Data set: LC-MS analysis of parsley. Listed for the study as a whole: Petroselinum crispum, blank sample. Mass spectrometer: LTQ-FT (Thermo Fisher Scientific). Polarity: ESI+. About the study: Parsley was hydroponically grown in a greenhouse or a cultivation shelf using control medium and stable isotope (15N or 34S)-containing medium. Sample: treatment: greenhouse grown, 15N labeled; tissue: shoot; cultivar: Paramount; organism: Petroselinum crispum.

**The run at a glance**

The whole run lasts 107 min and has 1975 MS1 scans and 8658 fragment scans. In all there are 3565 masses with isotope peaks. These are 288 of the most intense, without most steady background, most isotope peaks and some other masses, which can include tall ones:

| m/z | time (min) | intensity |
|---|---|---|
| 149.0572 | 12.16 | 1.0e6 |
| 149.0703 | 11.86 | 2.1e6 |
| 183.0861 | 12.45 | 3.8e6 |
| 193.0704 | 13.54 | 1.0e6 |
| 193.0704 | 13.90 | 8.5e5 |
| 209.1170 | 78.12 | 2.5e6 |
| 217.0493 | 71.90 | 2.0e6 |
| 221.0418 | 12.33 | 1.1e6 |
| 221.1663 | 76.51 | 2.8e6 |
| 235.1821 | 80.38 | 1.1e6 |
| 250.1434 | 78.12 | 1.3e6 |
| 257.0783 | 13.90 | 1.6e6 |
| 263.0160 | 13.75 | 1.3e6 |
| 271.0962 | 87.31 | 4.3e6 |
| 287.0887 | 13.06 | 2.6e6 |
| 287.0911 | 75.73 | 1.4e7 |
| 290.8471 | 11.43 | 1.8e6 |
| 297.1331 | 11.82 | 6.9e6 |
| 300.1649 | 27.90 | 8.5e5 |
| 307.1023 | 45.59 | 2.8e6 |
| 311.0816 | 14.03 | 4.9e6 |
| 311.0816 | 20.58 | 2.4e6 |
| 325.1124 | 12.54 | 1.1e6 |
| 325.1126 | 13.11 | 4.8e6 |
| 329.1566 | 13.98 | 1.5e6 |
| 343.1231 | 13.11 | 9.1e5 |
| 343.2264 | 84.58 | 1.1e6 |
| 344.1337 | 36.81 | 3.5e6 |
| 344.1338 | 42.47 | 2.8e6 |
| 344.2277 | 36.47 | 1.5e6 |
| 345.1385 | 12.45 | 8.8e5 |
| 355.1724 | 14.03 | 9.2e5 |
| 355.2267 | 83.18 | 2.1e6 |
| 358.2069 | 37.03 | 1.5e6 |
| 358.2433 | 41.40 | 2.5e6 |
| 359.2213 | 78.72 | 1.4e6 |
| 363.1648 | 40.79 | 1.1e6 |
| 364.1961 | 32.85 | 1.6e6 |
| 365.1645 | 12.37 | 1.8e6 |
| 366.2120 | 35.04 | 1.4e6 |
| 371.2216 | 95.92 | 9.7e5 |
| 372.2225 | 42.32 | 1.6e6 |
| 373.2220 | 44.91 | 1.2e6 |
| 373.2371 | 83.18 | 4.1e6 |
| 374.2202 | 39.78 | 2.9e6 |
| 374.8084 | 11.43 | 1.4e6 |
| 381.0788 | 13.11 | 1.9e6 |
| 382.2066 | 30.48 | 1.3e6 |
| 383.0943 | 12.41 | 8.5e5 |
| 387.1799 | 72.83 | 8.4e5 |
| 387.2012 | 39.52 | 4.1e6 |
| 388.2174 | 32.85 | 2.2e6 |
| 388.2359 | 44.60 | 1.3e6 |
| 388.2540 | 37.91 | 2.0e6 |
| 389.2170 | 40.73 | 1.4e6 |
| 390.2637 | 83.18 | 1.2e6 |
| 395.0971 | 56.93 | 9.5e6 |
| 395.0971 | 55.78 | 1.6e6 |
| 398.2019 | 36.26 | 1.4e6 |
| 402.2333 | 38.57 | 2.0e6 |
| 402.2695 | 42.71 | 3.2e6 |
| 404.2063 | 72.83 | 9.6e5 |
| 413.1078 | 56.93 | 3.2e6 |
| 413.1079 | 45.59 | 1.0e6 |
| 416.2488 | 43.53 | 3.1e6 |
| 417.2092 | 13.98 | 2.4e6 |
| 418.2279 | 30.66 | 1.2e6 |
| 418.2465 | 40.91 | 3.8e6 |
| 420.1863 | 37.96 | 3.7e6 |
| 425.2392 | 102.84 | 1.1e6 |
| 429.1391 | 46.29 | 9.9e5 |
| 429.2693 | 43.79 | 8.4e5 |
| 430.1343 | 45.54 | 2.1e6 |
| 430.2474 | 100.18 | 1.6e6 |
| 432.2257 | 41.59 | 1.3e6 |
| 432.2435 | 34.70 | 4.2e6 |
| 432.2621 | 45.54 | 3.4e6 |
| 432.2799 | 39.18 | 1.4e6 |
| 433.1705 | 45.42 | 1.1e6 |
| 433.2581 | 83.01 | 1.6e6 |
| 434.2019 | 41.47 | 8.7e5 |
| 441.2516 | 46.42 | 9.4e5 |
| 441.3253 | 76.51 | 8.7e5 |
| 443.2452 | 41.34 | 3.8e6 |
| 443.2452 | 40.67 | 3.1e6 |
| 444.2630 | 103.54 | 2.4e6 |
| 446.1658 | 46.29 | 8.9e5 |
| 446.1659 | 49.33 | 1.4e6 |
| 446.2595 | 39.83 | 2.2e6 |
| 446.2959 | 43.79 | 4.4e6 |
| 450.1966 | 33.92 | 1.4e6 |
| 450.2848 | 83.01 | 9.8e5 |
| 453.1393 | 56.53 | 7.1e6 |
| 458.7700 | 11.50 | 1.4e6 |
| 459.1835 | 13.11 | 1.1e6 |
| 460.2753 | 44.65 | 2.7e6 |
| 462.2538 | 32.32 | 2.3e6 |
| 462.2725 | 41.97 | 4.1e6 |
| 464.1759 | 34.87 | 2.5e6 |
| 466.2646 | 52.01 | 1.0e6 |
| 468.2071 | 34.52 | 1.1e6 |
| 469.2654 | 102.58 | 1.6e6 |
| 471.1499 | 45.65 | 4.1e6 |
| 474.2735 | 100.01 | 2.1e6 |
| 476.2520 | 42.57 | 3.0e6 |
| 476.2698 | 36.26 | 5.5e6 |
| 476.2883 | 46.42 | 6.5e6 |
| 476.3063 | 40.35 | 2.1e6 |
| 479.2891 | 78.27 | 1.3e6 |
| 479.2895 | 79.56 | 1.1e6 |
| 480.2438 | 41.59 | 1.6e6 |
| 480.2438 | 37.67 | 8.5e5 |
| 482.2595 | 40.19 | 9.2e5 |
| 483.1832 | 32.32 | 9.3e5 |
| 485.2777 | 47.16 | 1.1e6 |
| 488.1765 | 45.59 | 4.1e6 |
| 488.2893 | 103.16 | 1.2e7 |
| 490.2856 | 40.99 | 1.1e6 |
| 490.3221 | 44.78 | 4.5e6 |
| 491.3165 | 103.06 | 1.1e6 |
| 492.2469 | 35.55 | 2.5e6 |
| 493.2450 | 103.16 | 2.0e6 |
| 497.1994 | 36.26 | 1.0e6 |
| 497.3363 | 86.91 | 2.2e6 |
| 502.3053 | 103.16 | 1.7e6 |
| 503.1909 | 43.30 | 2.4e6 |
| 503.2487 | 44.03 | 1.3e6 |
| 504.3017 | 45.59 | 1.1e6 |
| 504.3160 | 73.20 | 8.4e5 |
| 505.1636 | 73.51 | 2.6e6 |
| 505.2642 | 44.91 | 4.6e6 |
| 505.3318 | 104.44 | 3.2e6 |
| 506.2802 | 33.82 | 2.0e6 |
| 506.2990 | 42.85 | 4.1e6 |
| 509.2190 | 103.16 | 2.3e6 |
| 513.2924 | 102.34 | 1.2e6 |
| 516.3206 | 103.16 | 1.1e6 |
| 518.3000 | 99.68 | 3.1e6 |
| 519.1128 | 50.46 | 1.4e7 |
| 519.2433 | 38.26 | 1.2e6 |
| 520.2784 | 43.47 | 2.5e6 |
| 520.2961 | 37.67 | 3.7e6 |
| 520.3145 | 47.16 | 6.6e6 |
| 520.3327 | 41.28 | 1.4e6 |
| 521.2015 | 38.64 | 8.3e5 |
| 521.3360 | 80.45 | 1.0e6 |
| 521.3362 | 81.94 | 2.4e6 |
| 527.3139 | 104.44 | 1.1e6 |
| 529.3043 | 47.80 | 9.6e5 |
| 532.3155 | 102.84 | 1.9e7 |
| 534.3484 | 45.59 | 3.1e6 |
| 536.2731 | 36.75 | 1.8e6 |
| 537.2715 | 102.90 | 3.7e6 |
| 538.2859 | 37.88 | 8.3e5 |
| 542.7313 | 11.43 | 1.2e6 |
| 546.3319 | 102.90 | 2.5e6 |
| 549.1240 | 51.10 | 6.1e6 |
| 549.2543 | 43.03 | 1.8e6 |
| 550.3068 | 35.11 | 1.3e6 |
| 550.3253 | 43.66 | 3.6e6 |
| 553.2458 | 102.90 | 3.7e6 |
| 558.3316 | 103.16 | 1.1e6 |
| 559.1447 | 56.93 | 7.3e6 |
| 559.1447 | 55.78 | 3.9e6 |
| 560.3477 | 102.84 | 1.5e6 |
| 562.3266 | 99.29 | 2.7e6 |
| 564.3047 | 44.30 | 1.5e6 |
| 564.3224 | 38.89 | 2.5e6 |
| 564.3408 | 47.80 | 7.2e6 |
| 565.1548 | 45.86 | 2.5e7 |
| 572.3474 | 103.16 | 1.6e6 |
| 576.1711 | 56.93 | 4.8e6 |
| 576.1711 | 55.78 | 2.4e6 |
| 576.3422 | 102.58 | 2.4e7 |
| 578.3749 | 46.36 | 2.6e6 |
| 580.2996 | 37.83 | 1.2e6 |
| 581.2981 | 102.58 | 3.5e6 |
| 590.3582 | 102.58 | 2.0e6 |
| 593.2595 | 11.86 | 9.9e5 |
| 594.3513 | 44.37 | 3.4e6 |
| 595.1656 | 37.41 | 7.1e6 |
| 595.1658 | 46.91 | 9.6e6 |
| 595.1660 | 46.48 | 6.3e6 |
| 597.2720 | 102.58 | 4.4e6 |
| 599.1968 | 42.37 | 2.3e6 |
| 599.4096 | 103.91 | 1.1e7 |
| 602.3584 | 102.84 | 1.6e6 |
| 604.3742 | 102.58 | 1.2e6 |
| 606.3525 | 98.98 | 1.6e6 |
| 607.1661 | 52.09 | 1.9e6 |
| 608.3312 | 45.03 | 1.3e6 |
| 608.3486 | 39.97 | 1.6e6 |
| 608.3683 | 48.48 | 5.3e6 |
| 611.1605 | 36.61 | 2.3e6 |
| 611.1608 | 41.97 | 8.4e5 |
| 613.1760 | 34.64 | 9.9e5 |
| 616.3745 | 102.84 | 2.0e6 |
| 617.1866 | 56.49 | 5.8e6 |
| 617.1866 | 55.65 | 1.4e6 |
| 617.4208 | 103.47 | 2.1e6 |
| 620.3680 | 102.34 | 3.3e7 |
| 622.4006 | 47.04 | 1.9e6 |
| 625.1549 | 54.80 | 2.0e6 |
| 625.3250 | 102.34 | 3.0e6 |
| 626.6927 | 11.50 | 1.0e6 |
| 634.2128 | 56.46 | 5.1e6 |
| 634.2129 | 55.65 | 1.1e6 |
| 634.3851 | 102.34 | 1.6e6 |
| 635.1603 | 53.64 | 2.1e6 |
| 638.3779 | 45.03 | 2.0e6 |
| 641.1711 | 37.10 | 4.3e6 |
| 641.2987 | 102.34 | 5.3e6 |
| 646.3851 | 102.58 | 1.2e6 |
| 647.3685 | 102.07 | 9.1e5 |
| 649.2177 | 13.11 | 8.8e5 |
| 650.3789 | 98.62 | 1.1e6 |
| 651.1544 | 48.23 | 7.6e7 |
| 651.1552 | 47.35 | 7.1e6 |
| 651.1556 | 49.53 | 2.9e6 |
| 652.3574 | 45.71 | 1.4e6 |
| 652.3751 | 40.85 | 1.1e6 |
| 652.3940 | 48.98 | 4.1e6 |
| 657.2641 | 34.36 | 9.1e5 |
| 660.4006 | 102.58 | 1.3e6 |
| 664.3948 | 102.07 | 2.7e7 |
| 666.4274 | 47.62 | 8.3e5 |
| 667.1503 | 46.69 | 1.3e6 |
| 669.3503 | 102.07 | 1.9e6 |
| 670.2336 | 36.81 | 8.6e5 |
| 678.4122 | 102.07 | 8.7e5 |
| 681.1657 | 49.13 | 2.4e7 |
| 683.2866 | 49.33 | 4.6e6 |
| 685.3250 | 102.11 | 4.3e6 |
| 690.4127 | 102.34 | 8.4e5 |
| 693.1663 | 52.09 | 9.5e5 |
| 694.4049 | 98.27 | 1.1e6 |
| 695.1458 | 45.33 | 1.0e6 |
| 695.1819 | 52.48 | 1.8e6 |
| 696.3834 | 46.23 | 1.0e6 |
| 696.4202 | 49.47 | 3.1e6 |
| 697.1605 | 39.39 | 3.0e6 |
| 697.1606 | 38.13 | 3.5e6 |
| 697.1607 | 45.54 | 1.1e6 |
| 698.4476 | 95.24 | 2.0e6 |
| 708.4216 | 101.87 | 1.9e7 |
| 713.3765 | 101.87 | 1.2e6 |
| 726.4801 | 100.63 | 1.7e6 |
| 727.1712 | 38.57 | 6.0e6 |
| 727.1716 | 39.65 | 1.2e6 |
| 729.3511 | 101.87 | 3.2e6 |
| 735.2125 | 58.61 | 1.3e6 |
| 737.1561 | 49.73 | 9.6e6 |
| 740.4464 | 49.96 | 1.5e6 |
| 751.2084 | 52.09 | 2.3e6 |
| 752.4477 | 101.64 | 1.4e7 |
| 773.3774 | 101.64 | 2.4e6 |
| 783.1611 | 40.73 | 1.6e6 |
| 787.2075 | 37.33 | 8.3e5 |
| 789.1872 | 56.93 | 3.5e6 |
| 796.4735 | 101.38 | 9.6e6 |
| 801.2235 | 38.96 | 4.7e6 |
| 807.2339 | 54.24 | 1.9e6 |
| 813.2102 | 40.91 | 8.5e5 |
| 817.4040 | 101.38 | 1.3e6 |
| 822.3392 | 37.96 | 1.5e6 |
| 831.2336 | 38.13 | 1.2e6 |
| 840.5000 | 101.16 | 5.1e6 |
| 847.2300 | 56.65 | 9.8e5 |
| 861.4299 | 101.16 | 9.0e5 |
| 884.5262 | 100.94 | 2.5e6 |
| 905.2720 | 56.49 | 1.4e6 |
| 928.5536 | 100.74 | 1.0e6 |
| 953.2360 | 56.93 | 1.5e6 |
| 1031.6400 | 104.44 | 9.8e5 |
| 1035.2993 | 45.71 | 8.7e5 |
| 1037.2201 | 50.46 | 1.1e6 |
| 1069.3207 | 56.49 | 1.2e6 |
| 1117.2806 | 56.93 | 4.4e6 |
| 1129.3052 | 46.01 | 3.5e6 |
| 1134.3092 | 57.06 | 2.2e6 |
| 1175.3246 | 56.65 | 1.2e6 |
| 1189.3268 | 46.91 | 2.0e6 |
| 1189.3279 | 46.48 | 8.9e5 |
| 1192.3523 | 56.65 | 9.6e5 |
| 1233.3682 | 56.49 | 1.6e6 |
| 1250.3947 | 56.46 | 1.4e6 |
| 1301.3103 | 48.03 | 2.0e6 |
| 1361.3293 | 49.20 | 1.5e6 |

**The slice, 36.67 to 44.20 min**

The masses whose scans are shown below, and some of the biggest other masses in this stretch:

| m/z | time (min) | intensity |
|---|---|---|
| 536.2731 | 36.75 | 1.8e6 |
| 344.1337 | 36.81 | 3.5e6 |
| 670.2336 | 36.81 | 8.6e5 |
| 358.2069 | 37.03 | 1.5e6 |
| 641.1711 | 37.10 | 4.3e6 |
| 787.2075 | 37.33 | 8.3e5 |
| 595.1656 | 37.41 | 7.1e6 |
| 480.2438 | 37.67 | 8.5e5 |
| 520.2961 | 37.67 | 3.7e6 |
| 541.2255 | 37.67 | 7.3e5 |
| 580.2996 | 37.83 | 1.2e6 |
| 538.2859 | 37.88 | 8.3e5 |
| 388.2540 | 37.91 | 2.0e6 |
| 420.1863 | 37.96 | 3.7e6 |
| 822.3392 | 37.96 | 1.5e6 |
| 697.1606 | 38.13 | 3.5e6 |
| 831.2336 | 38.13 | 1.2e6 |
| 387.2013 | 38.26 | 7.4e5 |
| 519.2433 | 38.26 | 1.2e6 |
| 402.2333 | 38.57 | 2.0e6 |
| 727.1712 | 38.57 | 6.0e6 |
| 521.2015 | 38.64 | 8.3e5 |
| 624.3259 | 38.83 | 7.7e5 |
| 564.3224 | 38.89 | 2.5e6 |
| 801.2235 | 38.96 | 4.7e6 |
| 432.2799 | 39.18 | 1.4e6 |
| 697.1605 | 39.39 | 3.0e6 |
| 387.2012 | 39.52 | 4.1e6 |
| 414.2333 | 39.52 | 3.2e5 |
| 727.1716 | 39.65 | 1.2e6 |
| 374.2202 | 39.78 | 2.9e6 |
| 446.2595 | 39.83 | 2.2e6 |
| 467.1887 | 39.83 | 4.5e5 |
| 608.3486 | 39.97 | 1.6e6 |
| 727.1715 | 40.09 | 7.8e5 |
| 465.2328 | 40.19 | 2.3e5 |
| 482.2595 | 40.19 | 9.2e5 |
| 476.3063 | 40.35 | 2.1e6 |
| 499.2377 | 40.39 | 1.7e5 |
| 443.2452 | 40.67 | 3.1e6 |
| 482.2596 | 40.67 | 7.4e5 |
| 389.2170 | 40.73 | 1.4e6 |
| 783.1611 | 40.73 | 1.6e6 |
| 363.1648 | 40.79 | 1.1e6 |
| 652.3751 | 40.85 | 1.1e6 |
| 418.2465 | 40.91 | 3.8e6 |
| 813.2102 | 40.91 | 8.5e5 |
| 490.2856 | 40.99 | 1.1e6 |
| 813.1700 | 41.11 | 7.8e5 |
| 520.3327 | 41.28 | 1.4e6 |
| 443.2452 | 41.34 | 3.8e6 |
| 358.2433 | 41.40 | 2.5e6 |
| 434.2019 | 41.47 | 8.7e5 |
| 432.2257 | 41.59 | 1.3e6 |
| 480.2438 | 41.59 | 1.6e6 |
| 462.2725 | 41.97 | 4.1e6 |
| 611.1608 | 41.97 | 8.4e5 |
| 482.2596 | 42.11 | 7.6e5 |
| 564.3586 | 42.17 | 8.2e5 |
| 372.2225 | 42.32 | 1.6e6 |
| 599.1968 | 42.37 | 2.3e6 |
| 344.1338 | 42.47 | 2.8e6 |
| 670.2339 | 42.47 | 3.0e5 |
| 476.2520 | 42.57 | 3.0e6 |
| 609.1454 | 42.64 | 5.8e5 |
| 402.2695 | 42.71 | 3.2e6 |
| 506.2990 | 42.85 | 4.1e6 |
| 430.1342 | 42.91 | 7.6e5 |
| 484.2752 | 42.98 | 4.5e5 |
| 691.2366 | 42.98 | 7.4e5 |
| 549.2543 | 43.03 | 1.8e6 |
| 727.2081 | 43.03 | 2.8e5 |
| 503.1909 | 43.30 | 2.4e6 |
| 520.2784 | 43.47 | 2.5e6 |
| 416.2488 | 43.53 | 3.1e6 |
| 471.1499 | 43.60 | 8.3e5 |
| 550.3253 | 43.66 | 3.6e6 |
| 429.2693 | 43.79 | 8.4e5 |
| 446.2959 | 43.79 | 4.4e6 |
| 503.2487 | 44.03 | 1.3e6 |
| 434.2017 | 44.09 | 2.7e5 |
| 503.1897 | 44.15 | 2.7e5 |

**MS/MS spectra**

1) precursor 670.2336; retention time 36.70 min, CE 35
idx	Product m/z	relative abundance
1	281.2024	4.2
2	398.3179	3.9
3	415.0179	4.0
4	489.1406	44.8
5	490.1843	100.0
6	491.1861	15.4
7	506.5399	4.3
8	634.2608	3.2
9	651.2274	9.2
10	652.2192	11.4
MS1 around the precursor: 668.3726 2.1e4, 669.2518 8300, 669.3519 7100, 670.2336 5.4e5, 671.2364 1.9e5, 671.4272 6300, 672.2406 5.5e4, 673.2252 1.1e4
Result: Ion formula probably C30H40NO16+. Confidence 0.72.
Peaks:
- m/z 490.1843 C28H28NO7+
- m/z 489.1406 C24H25O11+ (loss of C6H15NO5)

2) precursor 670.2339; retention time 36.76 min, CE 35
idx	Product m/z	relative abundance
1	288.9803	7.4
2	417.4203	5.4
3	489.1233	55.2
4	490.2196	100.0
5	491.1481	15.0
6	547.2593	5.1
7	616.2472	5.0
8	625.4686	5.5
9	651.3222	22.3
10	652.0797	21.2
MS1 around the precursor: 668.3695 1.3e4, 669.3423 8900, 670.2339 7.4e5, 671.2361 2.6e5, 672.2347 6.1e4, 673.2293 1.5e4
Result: Ion formula probably C30H40NO16+. Confidence 0.61.
Peaks:
- m/z 490.2196 C26H34O9+•
- m/z 489.1233 C20H25O14+ (loss of C10H15NO2)

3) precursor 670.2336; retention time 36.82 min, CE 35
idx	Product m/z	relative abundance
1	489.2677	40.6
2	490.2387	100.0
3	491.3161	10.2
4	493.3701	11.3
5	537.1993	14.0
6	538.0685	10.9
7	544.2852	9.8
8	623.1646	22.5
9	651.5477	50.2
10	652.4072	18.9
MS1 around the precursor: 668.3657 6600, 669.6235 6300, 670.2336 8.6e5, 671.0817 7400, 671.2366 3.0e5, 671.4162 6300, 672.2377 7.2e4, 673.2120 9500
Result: Ion formula probably C30H40NO16+. A better scan would help confirm this.

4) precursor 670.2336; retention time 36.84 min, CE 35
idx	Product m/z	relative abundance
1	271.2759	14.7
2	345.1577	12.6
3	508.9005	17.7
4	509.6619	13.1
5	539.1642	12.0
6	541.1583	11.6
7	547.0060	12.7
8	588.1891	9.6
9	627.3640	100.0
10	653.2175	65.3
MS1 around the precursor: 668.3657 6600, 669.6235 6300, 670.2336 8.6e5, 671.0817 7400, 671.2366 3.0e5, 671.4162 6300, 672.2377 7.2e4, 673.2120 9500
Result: Ion formula probably C30H40NO16+. A better scan would help confirm this. Some main peaks are unassigned, so the spectrum may be mixed.

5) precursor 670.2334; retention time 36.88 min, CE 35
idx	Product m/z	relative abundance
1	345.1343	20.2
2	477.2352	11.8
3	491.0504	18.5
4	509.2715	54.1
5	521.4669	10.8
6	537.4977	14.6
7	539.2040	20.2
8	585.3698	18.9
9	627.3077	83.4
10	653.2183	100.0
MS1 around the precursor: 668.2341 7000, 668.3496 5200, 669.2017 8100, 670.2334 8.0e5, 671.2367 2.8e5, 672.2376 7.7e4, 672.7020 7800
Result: Ion formula probably C30H40NO16+. A better scan would help confirm this. Some main peaks are unassigned, so the spectrum may be mixed.

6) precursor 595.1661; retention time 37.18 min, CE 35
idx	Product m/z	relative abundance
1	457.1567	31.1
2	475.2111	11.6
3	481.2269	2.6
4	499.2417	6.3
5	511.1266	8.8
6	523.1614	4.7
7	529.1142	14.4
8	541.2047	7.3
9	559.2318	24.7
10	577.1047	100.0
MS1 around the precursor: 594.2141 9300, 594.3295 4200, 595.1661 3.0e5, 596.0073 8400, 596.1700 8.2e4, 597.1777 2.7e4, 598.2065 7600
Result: Composition C27H31O15+; not identified further. A better scan would help confirm this. Some main peaks are unassigned, so the spectrum may be mixed.

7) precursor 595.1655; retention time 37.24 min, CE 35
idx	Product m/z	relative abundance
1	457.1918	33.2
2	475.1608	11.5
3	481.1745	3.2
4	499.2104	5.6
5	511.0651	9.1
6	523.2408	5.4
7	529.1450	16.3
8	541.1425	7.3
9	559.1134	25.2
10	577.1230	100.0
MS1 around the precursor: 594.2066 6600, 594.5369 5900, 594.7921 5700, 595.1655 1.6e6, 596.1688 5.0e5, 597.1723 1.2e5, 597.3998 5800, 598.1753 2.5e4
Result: Composition C27H31O15+; not identified further. A better scan would help confirm this. Some main peaks are unassigned, so the spectrum may be mixed.

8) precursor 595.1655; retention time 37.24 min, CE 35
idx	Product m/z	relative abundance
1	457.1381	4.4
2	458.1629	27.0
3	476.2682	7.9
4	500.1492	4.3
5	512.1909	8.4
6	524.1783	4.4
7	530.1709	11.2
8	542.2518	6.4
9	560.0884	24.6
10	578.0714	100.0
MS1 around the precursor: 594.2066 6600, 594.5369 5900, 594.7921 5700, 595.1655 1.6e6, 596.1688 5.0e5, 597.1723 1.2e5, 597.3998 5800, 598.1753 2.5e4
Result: Ion formula probably C27H31O15+. A better scan would help confirm this. Some main peaks are unassigned, so the spectrum may be mixed.

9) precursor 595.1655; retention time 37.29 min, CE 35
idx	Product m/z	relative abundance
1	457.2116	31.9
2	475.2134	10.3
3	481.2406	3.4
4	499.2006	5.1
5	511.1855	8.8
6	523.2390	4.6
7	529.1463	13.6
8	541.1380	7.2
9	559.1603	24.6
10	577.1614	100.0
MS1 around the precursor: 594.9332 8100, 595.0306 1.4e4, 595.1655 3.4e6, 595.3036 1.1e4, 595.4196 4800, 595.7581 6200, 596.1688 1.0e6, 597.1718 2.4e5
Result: Ion formula probably C27H31O15+. A better scan would help confirm this.

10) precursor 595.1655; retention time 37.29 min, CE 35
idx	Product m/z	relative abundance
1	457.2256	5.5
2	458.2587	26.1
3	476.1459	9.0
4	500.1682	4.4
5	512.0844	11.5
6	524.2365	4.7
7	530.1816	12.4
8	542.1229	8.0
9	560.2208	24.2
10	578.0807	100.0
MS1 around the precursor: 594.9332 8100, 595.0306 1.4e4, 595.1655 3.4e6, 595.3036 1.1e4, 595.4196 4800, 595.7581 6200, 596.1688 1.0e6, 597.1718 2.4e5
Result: Ion formula probably C27H31O15+. A better scan would help confirm this. Some main peaks are unassigned, so the spectrum may be mixed.

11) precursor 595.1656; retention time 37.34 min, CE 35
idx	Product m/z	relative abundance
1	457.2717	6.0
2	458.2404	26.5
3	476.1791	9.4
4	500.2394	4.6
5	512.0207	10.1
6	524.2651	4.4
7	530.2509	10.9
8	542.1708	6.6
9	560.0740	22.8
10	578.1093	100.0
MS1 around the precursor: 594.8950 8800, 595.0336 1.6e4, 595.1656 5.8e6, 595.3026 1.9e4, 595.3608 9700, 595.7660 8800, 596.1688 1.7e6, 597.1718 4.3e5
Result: Ion formula probably C27H31O15+. Some main peaks are unassigned, so the spectrum may be mixed.

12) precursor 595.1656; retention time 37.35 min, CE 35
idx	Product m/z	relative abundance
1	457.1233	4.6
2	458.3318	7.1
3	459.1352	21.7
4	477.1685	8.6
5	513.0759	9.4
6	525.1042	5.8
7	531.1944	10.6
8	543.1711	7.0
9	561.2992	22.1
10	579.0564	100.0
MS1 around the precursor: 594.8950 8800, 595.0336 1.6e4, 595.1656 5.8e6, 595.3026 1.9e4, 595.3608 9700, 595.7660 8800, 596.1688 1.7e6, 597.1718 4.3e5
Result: Ion formula probably C27H31O15+. Some main peaks are unassigned, so the spectrum may be mixed.

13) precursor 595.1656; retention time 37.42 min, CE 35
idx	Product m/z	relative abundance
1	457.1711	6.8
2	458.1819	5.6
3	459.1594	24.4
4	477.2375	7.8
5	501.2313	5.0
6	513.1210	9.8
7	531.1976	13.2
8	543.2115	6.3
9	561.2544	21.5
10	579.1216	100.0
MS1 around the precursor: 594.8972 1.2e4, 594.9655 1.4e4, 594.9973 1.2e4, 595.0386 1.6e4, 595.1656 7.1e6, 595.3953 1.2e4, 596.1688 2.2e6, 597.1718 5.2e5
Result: Ion formula probably C27H31O15+. A better scan would help confirm this. Some main peaks are unassigned, so the spectrum may be mixed.

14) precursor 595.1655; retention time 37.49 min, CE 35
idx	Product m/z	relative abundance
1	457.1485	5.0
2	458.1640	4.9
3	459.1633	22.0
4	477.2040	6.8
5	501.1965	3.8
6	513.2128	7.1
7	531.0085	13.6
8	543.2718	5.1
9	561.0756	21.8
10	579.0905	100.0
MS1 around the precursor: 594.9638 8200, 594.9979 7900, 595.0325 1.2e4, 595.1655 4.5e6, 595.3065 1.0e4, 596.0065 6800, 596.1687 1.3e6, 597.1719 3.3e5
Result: Ion formula probably C27H31O15+. A better scan would help confirm this. Some main peaks are unassigned, so the spectrum may be mixed.

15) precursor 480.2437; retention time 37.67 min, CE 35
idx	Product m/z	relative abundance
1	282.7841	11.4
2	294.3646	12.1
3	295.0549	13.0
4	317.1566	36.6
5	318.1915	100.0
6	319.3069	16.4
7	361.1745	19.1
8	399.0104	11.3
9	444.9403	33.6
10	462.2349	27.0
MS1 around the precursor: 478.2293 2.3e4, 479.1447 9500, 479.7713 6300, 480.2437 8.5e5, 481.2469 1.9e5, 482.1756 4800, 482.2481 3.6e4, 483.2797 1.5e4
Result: Ion formula probably C21H38NO11+. Confidence 0.81.
Peaks:
- m/z 462.2349 C21H36NO10+ (loss of H2O)
- m/z 361.1745 C16H27NO8+•
- m/z 318.1915 C15H28NO6+ (loss of C6H10O5)

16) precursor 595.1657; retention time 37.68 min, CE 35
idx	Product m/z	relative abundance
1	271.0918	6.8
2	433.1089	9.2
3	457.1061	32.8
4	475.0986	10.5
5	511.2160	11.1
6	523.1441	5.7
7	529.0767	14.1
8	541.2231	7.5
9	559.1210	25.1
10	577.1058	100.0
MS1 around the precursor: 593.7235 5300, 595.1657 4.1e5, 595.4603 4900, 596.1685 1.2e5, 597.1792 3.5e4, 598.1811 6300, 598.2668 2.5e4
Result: Ion formula probably C27H31O15+. A better scan would help confirm this. Some main peaks are unassigned, so the spectrum may be mixed.

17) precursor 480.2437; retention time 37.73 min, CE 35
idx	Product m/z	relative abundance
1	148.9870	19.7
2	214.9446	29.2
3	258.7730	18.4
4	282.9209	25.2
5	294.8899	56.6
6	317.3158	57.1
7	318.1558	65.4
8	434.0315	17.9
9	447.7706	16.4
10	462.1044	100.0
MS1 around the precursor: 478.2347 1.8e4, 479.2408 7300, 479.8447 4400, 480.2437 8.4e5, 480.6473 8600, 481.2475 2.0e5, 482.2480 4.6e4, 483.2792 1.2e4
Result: Ion formula probably C21H38NO11+. A better scan would help confirm this. Some main peaks are unassigned, so the spectrum may be mixed.

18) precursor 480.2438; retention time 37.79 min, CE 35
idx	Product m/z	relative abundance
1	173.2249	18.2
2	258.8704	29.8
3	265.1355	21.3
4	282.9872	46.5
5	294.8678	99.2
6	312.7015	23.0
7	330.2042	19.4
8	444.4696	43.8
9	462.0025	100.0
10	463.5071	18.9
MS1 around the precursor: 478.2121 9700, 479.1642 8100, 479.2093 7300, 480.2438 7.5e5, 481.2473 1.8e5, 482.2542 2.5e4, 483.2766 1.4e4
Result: Ion formula probably C21H38NO11+. A better scan would help confirm this. Some main peaks are unassigned, so the spectrum may be mixed.

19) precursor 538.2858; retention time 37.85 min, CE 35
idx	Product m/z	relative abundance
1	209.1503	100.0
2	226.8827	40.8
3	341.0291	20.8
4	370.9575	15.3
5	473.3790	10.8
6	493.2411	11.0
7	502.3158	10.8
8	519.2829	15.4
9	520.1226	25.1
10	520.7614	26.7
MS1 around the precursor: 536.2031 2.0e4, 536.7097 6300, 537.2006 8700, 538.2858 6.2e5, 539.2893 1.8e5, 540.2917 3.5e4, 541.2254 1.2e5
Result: Ion formula probably C24H44NO12+. Some main peaks are unassigned, so the spectrum may be mixed.

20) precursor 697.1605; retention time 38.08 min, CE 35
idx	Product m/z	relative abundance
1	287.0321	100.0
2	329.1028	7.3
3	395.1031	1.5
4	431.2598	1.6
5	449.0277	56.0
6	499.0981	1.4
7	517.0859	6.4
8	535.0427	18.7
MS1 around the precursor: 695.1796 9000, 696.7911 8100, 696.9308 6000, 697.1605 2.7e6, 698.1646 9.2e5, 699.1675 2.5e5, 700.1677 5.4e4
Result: Candidate ion formulas, none certain: C22H39N2O19P2+, score 0.18.

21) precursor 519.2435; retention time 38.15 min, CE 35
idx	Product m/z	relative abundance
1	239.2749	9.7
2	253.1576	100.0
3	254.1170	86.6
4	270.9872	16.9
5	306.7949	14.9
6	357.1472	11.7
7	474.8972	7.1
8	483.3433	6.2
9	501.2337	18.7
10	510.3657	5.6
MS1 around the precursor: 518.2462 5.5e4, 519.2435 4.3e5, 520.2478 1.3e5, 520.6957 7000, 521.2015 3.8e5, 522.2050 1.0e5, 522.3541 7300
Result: Candidate ion formulas, none certain: C25H35N4O8+, score 0.10. Precursor loses H2O to 501.2337.

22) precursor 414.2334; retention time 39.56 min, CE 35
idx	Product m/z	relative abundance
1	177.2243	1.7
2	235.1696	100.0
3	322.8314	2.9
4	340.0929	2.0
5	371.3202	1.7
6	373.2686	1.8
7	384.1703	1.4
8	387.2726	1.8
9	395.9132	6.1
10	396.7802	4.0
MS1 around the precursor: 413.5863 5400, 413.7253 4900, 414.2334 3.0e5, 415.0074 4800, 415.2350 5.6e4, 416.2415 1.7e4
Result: Candidate ion formulas, none certain: C17H36NO10+, score 0.50.

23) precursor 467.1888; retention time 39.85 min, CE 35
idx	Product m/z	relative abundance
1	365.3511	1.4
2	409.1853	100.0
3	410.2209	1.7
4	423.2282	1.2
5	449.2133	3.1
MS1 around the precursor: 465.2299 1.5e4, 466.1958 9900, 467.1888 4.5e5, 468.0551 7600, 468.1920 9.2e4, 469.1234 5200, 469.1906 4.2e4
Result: Candidate ion formulas, none certain: C21H32NaO10+, score 0.54. Top candidate: [M+Na]+ of C21H32O10.

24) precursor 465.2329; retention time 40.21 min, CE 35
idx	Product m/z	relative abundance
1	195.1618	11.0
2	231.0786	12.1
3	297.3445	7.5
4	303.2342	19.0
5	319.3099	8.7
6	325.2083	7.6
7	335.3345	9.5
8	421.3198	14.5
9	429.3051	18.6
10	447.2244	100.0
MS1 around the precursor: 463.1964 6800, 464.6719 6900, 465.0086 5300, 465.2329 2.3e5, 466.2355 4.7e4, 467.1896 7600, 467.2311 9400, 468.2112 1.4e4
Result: Candidate ion formulas, none certain: C22H33N4O7+, score 0.10.

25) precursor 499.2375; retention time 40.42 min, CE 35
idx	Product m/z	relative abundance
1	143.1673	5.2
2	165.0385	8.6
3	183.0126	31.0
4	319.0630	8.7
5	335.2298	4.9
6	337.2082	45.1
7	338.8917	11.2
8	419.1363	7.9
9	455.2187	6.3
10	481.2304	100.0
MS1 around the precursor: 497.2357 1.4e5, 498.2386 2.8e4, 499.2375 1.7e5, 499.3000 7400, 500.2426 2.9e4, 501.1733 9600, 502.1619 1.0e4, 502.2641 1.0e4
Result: Candidate ion formulas, none certain: C22H35N4O9+, score 0.08.

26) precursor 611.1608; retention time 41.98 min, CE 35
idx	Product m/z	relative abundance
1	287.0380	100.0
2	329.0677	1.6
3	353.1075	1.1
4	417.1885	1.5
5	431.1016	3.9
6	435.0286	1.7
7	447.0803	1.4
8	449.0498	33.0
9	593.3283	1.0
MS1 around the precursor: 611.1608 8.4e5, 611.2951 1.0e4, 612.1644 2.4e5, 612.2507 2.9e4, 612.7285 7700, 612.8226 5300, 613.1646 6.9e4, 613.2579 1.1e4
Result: Ion formula probably C27H31O16+. A better scan would help confirm this.

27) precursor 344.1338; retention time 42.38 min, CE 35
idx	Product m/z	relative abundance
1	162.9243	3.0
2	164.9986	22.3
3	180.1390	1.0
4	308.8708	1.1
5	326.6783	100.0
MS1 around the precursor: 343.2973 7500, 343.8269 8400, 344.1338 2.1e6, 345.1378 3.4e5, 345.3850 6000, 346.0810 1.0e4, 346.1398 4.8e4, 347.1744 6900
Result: Composition C15H22NO8+; not identified further. A better scan would help confirm this. Some main peaks are unassigned, so the spectrum may be mixed.

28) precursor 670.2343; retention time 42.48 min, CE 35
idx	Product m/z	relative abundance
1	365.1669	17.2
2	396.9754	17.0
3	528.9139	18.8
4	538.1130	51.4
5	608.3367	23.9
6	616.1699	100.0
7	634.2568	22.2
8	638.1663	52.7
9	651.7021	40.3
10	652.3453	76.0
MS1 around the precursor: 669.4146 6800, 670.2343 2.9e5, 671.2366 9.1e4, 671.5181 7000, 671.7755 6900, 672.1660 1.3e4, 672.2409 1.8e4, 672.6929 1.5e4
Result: Ion formula probably C30H40NO16+. Some main peaks are unassigned, so the spectrum may be mixed.

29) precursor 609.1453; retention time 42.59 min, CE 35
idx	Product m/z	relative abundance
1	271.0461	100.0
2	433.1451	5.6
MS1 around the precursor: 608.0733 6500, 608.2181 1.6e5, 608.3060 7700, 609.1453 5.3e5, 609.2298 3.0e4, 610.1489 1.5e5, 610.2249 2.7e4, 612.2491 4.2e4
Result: Ion formula probably C27H29O16+. A better scan would help confirm this. Confidence 0.89.
Peaks:
- m/z 271.0461 C11H11O8+

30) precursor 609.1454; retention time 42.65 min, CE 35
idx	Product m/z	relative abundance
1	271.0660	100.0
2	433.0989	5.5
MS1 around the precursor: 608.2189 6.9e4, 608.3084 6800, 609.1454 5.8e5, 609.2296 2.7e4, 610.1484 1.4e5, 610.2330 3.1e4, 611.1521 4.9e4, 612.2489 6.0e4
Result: Ion formula probably C27H29O16+. A better scan would help confirm this. Confidence 0.89.
Peaks:
- m/z 433.0989 C17H21O13+ (loss of C10H8O3)
- m/z 271.0660 C8H15O10+

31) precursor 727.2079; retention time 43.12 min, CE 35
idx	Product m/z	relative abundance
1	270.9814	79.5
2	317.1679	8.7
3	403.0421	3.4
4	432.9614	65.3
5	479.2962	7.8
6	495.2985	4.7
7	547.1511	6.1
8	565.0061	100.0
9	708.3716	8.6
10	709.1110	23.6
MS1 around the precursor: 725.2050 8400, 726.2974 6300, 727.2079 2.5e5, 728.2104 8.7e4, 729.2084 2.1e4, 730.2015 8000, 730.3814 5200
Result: Ion formula probably C32H39O19+. A better scan would help confirm this. Some main peaks are unassigned, so the spectrum may be mixed.

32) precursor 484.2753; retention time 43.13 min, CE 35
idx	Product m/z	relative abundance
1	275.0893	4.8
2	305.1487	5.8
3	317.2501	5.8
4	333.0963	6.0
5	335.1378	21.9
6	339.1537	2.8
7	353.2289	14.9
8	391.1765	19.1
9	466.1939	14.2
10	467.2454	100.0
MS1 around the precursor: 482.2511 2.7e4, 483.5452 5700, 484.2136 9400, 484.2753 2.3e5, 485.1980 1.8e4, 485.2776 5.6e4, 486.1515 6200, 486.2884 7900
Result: No annotation.

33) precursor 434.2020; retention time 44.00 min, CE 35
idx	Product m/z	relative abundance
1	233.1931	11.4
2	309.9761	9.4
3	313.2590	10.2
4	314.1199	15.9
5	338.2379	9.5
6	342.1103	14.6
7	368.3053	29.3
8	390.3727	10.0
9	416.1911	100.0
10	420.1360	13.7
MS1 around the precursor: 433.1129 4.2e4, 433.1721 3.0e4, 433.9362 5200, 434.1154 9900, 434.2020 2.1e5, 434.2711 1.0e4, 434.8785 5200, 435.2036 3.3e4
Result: Ion formula probably C19H32NO10+. Confidence 0.50.
Peaks:
- m/z 416.1911 C19H30NO9+ (loss of H2O)

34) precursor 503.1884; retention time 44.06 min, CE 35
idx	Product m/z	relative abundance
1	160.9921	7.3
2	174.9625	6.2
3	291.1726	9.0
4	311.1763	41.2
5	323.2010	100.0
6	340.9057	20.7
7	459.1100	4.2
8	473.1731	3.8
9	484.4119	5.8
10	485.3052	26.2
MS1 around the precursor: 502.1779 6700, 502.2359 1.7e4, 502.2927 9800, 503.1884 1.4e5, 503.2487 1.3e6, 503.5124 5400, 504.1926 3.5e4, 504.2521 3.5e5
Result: Ion formula probably C24H32NaO10+. Confidence 0.85. The spectrum may be mixed.
Peaks:
- m/z 323.2010 C22H27O2+ (loss of C2H5NaO8)
- m/z 291.1726 C19H24NaO+

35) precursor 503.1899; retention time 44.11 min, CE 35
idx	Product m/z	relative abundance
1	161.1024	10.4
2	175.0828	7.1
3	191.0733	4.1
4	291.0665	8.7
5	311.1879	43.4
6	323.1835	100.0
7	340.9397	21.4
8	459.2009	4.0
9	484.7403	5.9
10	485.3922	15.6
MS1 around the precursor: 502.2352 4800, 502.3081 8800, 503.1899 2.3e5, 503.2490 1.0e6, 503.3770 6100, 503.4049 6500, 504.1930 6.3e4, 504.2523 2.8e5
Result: Ion formula probably C24H32NaO10+. A better scan would help confirm this. Confidence 0.83. The spectrum may be mixed.
Peaks:
- m/z 459.2009 C23H32NaO8+ (loss of CO2)
- m/z 323.1835 C16H28NaO5+ (loss of C8H4O5)

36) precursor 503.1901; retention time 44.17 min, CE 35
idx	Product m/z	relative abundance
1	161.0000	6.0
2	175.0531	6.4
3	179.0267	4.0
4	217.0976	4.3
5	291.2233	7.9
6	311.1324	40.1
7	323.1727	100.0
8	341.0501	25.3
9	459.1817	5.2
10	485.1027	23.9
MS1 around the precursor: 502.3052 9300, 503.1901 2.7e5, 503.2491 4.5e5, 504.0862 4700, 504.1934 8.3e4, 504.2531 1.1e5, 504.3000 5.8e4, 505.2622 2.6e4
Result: Ion formula probably C24H32NaO10+. A better scan would help confirm this. The spectrum may be mixed.

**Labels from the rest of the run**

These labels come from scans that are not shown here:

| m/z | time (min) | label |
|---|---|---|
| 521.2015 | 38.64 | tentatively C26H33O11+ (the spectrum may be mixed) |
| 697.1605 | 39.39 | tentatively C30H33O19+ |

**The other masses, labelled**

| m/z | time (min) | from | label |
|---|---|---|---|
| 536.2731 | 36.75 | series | probably an ethoxylated polymer, one of a series 44.026 Da apart in neutral mass |
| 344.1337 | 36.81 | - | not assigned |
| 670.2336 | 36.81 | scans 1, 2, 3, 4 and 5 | tentatively C30H40NO16+ |
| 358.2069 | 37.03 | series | probably an ethoxylated polymer, one of a series 44.026 Da apart in neutral mass |
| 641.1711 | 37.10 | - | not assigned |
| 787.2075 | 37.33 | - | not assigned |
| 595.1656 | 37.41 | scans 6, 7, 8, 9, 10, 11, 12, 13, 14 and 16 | probably C27H31O15+ (the spectrum may be mixed) |
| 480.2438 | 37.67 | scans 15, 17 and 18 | tentatively C21H38NO11+ |
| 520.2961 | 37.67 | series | probably an ethoxylated polymer, one of a series 44.026 Da apart in neutral mass |
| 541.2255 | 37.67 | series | probably an ethoxylated polymer, one of a series 44.026 Da apart in neutral mass |
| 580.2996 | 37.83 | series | probably an ethoxylated polymer, one of a series 44.026 Da apart in neutral mass |
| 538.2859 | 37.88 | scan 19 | tentatively C24H44NO12+ (the spectrum may be mixed) |
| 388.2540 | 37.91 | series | probably an ethoxylated polymer, one of a series 44.026 Da apart in neutral mass |
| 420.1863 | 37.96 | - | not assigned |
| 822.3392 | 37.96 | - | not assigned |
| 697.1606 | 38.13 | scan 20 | not assigned |
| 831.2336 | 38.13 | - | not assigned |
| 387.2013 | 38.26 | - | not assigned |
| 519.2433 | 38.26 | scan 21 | not assigned |
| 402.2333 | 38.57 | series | probably an ethoxylated polymer, one of a series 44.026 Da apart in neutral mass |
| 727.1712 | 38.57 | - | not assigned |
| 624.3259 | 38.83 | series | probably an ethoxylated polymer, one of a series 44.026 Da apart in neutral mass |
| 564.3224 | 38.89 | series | probably an ethoxylated polymer, one of a series 44.026 Da apart in neutral mass |
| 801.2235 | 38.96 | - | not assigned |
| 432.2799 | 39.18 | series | probably an ethoxylated polymer, one of a series 44.026 Da apart in neutral mass |
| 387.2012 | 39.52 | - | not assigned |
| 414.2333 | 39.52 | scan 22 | not assigned |
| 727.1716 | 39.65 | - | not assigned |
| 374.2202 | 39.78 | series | probably an ethoxylated polymer, one of a series 44.026 Da apart in neutral mass |
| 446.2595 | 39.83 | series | probably an ethoxylated polymer, one of a series 44.026 Da apart in neutral mass |
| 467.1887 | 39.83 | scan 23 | not assigned |
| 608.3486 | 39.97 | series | probably an ethoxylated polymer, one of a series 44.026 Da apart in neutral mass |
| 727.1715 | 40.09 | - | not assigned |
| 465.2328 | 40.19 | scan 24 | not assigned |
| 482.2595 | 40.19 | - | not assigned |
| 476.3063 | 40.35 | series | probably an ethoxylated polymer, one of a series 44.026 Da apart in neutral mass |
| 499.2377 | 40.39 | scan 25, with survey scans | probably an isotope peak of 497.2356 |
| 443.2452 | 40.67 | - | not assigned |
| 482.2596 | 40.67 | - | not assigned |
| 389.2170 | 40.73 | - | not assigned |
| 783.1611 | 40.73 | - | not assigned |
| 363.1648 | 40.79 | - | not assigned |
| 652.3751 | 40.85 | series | probably an ethoxylated polymer, one of a series 44.026 Da apart in neutral mass |
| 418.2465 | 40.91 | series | probably an ethoxylated polymer, one of a series 44.026 Da apart in neutral mass |
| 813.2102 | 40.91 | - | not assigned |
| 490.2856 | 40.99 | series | probably an ethoxylated polymer, one of a series 44.026 Da apart in neutral mass |
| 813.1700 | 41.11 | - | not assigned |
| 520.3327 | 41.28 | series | probably an ethoxylated polymer, one of a series 44.026 Da apart in neutral mass |
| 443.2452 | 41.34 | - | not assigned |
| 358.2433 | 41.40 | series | probably an ethoxylated polymer, one of a series 44.026 Da apart in neutral mass |
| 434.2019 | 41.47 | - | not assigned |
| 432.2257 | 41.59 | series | probably an ethoxylated polymer, one of a series 44.026 Da apart in neutral mass |
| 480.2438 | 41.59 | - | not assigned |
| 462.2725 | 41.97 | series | probably an ethoxylated polymer, one of a series 44.026 Da apart in neutral mass |
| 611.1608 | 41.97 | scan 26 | tentatively C27H31O16+ |
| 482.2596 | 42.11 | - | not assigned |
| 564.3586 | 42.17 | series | probably an ethoxylated polymer, one of a series 44.026 Da apart in neutral mass |
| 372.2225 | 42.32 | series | probably an ethoxylated polymer, one of a series 44.026 Da apart in neutral mass |
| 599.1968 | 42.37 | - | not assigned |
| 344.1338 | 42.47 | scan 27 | probably C15H22NO8+ (the spectrum may be mixed) |
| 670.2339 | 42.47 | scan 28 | tentatively C30H40NO16+ (the spectrum may be mixed) |
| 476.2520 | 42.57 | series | probably an ethoxylated polymer, one of a series 44.026 Da apart in neutral mass |
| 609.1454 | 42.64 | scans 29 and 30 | tentatively C27H29O16+ |
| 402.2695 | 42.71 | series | probably an ethoxylated polymer, one of a series 44.026 Da apart in neutral mass |
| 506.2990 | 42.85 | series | probably an ethoxylated polymer, one of a series 44.026 Da apart in neutral mass |
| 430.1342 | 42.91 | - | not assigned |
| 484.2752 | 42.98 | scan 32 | not assigned |
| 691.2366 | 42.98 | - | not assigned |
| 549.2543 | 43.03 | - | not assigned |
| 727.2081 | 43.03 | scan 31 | tentatively C32H39O19+ (the spectrum may be mixed) |
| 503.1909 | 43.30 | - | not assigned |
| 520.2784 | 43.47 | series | probably an ethoxylated polymer, one of a series 44.026 Da apart in neutral mass |
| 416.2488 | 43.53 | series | probably an ethoxylated polymer, one of a series 44.026 Da apart in neutral mass |
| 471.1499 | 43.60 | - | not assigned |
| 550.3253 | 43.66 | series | probably an ethoxylated polymer, one of a series 44.026 Da apart in neutral mass |
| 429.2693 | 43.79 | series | probably an ethoxylated polymer, one of a series 44.026 Da apart in neutral mass |
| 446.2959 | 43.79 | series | probably an ethoxylated polymer, one of a series 44.026 Da apart in neutral mass |
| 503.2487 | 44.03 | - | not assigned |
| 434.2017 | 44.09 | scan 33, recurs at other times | tentatively C19H32NO10+ (perhaps background, or a peak's tail) |
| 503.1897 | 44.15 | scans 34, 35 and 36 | tentatively C24H32NaO10+ (the spectrum may be mixed) |